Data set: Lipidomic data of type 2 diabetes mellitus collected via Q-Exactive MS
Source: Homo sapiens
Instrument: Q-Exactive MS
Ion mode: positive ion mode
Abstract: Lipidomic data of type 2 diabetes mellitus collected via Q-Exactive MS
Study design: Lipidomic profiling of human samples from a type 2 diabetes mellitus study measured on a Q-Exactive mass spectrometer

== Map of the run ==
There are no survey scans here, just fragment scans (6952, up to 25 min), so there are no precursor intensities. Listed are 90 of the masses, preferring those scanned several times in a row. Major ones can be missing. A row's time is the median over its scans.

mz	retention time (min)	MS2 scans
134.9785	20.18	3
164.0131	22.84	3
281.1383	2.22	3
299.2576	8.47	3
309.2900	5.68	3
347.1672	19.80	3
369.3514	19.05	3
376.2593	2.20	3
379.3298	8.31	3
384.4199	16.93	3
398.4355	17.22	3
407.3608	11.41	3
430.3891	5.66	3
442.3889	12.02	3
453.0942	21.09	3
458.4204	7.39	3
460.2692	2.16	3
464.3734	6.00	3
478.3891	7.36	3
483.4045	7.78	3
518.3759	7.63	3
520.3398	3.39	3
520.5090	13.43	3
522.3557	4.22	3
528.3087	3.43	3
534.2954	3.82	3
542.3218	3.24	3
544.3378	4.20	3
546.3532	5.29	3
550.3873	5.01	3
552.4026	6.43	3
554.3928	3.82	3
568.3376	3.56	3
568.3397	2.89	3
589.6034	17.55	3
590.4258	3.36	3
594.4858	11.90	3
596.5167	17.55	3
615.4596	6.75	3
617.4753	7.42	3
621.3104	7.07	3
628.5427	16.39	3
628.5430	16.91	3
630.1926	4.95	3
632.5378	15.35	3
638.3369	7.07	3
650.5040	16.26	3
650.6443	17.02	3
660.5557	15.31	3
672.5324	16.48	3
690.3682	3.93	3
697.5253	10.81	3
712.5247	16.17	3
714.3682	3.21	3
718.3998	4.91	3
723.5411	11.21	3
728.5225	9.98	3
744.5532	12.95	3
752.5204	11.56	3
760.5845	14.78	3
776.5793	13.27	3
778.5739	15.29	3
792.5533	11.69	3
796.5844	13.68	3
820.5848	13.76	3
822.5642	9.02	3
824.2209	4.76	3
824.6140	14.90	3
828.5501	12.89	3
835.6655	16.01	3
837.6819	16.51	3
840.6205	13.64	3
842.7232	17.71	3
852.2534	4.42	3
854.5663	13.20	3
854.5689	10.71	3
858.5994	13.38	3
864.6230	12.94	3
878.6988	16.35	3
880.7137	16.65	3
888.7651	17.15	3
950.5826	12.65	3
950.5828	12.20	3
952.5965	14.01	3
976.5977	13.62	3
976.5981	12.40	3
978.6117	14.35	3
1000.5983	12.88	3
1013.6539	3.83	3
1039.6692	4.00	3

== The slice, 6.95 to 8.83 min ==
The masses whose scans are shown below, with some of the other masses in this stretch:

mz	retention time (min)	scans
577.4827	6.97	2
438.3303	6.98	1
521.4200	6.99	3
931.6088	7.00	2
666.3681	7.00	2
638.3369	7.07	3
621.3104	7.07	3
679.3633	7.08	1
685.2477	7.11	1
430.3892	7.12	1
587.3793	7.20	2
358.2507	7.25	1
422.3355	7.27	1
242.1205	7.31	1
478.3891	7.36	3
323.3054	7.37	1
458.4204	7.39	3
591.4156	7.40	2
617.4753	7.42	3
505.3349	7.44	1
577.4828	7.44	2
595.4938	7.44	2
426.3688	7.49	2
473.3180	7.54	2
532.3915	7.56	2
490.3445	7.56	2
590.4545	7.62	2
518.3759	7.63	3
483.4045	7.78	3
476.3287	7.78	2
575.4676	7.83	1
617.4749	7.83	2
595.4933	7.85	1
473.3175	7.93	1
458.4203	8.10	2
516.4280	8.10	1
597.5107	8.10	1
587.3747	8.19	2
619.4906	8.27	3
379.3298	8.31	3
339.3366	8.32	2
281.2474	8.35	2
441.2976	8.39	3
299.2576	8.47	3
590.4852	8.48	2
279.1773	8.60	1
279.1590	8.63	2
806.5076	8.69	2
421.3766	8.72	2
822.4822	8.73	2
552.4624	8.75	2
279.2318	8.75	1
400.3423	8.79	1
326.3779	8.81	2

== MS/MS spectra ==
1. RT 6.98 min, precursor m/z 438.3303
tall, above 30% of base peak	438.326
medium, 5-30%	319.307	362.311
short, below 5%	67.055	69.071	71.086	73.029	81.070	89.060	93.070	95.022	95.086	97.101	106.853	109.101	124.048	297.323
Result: Fragments with one fitting formula: 109.101 C8H13+, 97.101 C7H13+, 95.086 C7H11+, 93.070 C7H9+, 89.060 C4H9O2+, 81.070 C6H9+, 73.029 C3H5O2+, 71.086 C5H11+, 69.071 C5H9+, 67.055 C5H7+. No confident formula. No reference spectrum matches.

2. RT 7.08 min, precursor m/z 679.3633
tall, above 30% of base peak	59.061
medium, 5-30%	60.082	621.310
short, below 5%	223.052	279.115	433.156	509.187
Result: Best ion formula, uncertain: C35H57N2O7P2+. Another ion of the same compound would help confirm this.
Peaks: 621.310 = C33H51O7P2+ (C2H6N2 lost) | 60.082 = C3H10N+ | 59.061 = C2H7N2+

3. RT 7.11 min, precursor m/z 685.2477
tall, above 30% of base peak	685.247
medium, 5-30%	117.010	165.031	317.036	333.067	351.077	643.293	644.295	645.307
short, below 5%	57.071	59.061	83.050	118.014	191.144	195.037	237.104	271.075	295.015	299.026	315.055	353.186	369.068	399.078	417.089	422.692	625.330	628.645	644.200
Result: Fragments with one fitting formula: 83.050 C5H7O+, 59.061 C2H7N2+. No confident formula. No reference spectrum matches.

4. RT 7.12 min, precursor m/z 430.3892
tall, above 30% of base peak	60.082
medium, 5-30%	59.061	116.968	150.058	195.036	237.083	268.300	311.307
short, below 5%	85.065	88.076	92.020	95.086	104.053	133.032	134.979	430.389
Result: Best ion formula, uncertain: C25H52NO4+.
Peaks: 430.389 = C25H52NO4+ (precursor) | 60.082 = C3H10N+

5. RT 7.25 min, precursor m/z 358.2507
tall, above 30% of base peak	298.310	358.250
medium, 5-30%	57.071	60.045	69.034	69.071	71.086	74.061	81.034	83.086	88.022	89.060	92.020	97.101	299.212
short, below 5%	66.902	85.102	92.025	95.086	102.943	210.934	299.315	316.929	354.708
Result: Fragments with one fitting formula: 97.101 C7H13+, 89.060 C4H9O2+, 83.086 C6H11+, 81.034 C5H5O+, 74.061 C3H8NO+, 71.086 C5H11+, 69.071 C5H9+, 69.034 C4H5O+, 57.071 C4H9+. No confident formula. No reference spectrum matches.

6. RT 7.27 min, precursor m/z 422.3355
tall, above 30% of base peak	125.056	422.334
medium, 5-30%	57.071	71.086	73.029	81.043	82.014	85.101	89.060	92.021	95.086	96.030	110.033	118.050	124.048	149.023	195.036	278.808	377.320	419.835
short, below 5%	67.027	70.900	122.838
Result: Fragments with one fitting formula: 95.086 C7H11+, 89.060 C4H9O2+, 85.101 C6H13+, 73.029 C3H5O2+, 71.086 C5H11+. No confident formula. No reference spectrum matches.

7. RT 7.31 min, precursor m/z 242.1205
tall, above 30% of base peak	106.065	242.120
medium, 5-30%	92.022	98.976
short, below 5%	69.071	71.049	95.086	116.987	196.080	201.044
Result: Fragments with one fitting formula: 106.065 C7H8N+, 95.086 C7H11+, 71.049 C4H7O+. No confident formula. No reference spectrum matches.

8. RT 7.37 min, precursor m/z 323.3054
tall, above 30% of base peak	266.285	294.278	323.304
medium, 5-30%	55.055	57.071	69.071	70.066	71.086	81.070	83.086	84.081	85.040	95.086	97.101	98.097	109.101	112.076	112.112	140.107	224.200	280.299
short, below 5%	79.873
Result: Losses from the precursor: HNCO to 280.299. Fragments with one fitting formula: 140.107 C8H14NO+, 112.112 C7H14N+, 112.076 C6H10NO+, 109.101 C8H13+, 98.097 C6H12N+, 97.101 C7H13+, 95.086 C7H11+, 85.040 C3H5N2O+, 84.081 C5H10N+, 83.086 C6H11+, 81.070 C6H9+, 71.086 C5H11+, 70.066 C4H8N+, 69.071 C5H9+, 57.071 C4H9+. No confident formula. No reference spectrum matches.

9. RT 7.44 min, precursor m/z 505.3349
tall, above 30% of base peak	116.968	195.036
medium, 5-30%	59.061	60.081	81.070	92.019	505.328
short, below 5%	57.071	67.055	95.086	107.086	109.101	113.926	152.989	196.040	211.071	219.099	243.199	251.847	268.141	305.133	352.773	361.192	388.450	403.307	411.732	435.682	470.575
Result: Fragments with one fitting formula: 81.070 C6H9+, 60.081 C3H10N+, 59.061 C2H7N2+. No confident formula. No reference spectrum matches.

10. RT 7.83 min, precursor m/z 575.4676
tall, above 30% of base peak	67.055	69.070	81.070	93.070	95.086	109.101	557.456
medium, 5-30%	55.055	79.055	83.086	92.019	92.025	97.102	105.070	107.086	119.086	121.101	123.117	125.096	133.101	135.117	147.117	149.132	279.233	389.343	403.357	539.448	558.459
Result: Best ion formula, uncertain: C36H63O5+.
Peaks: 539.448 = C36H59O3+ (2 H2O lost) | 403.357 = C27H47O2+ (C9H16O3 lost) | 389.343 = C26H45O2+ (C10H18O3 lost) | 279.233 = C18H31O2+ | 147.117 = C11H15+ | 135.117 = C10H15+ | 133.101 = C10H13+ | 125.096 = C8H13O+ | 123.117 = C9H15+ | 121.101 = C9H13+ | 119.086 = C9H11+ | 109.101 = C8H13+ | 107.086 = C8H11+ | 105.070 = C8H9+ | 97.102 = C7H13+ | 95.086 = C7H11+ | 93.070 = C7H9+ | 83.086 = C6H11+ | 81.070 = C6H9+ | 79.055 = C6H7+ | 69.070 = C5H9+ | 67.055 = C5H7+ | 55.055 = C4H7+

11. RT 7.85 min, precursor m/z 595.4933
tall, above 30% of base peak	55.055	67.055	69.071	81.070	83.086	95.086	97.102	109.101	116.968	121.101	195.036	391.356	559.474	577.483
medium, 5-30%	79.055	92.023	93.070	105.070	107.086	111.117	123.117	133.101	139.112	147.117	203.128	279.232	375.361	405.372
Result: Best ion formula, uncertain: C36H67O6+.
Peaks: 577.483 = C36H65O5+ (H2O lost) | 559.474 = C36H63O4+ (2 H2O lost) | 279.232 = C18H31O2+ | 203.128 = C10H19O4+ | 147.117 = C11H15+ | 139.112 = C9H15O+ | 133.101 = C10H13+ | 123.117 = C9H15+ | 121.101 = C9H13+ | 111.117 = C8H15+ | 109.101 = C8H13+ | 107.086 = C8H11+ | 105.070 = C8H9+ | 97.102 = C7H13+ | 95.086 = C7H11+ | 93.070 = C7H9+ | 83.086 = C6H11+ | 81.070 = C6H9+ | 79.055 = C6H7+ | 69.071 = C5H9+ | 67.055 = C5H7+ | 55.055 = C4H7+

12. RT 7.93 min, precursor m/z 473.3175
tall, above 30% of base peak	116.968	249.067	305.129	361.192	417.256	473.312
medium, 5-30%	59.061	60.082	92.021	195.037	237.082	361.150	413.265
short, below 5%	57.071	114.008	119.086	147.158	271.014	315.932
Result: Losses from the precursor: C4H8 to 417.256. Fragments with one fitting formula: 60.082 C3H10N+, 59.061 C2H7N2+. No confident formula. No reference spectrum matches.

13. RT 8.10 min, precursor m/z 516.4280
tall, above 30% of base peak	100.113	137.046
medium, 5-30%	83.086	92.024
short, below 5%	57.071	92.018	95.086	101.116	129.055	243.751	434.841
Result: Fragments with one fitting formula: 137.046 C5H5N4O+, 100.113 C6H14N+, 83.086 C6H11+. No confident formula. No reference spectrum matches.

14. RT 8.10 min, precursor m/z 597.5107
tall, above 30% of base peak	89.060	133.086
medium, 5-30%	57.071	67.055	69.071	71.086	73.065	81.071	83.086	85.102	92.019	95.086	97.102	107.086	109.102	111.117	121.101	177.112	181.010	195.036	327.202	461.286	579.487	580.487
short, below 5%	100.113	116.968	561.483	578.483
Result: Best ion formula, uncertain: C32H70NO8+. What was isolated is the M+1 isotope of that ion.

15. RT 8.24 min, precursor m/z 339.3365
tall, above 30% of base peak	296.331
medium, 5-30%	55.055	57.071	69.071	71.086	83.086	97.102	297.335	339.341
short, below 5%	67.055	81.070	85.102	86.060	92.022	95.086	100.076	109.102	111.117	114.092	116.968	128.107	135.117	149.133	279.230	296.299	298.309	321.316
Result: Composition C21H43N2O+; not identified further.

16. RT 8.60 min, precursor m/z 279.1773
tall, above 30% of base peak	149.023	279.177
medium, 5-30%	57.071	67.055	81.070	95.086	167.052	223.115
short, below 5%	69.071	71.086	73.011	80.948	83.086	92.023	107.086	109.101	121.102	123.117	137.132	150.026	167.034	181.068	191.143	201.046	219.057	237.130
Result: Losses from the precursor: C4H8 to 223.115. Fragments with one fitting formula: 95.086 C7H11+, 81.070 C6H9+, 67.055 C5H7+. No confident formula. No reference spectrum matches.

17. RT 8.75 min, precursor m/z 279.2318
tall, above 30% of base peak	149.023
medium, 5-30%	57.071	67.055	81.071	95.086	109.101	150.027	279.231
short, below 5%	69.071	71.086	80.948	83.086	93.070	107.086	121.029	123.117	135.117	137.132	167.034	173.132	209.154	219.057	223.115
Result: Composition C18H31O2+; not identified further. Some main peaks are unassigned, so the spectrum may be mixed.

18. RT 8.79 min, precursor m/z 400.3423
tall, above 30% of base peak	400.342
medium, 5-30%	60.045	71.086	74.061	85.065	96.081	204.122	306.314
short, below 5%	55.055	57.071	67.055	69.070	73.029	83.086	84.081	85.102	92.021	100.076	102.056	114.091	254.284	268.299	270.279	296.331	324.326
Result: Composition C23H46NO4+; not identified further.
Peaks: 400.342 = C23H46NO4+ (precursor) | 270.279 = C17H36NO+ (C6H10O3 lost) | 114.091 = C6H12NO+ | 102.056 = C4H8NO2+ | 100.076 = C5H10NO+ | 96.081 = C6H10N+ | 85.102 = C6H13+ | 85.065 = C5H9O+ | 84.081 = C5H10N+ | 83.086 = C6H11+ | 74.061 = C3H8NO+ | 73.029 = C3H5O2+ | 71.086 = C5H11+ | 69.070 = C5H9+ | 67.055 = C5H7+ | 60.045 = C2H6NO+ | 57.071 = C4H9+ | 55.055 = C4H7+

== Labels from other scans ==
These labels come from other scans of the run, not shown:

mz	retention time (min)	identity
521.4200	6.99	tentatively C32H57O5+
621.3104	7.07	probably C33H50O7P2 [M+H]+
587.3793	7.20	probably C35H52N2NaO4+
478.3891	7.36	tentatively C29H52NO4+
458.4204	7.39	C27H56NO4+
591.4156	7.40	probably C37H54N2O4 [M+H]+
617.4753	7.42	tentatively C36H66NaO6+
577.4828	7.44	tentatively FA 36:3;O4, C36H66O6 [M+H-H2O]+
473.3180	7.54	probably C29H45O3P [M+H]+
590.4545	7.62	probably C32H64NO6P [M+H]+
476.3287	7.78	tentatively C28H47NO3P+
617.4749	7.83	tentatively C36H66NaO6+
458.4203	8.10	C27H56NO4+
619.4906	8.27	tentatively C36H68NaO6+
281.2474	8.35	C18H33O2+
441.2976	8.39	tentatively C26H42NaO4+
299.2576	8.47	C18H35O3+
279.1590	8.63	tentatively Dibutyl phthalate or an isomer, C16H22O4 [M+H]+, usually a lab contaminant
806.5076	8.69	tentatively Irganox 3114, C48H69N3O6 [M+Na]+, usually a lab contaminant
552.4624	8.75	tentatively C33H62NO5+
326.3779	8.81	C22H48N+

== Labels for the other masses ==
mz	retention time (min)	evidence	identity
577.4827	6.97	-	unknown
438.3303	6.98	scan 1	unknown
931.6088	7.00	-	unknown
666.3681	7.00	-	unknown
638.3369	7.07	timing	probably [M+NH4]+ of the molecule that gives 621.3104 (C33H50O7P2)
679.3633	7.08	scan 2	tentatively C35H57N2O7P2+
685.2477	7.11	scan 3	unknown
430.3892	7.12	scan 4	tentatively C25H52NO4+
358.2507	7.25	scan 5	unknown
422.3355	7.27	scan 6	unknown
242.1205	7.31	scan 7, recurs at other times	unknown (perhaps background, or a peak's tail)
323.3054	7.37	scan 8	unknown
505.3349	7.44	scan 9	unknown
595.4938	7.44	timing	probably [M+H]+ of the molecule that gives 577.4828 (tentatively FA 36:3;O4)
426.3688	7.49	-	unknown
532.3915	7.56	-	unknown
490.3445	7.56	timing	probably [M+NH4]+ of the molecule that gives 473.3180 (C29H45O3P)
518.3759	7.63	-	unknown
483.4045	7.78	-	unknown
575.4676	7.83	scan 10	tentatively C36H63O5+
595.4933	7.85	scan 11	tentatively C36H67O6+
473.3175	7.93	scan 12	unknown
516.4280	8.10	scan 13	unknown
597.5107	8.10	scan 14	perhaps an isotope peak of C32H70NO8+
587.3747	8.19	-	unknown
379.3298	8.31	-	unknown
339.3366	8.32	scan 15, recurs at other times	probably C21H43N2O+ (perhaps background, or a peak's tail)
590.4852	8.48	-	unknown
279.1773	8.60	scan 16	unknown
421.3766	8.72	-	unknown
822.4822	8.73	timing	probably [M+K]+ of the molecule that gives 806.5076 (tentatively Irganox 3114), usually a lab contaminant
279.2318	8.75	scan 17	probably C18H31O2+ (the spectrum may be mixed)
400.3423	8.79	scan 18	C23H46NO4+

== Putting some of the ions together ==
- At 7.07 min, 2 masses probably come from one molecule, C33H50O7P2: 621.3104 [M+H]+ and 638.3369 [M+NH4]+.
- At 7.44 min, 2 masses probably come from one molecule, tentatively FA 36:3;O4 (C36H66O6): 577.4828 [M+H-H2O]+ and 595.4938 [M+H]+.
- At 7.54 min, 2 masses probably come from one molecule, C29H45O3P: 473.3180 [M+H]+ and 490.3445 [M+NH4]+.
- At 8.69 min, 2 masses probably come from one molecule, tentatively Irganox 3114 (C48H69N3O6), usually a lab contaminant: 806.5076 [M+Na]+ and 822.4822 [M+K]+.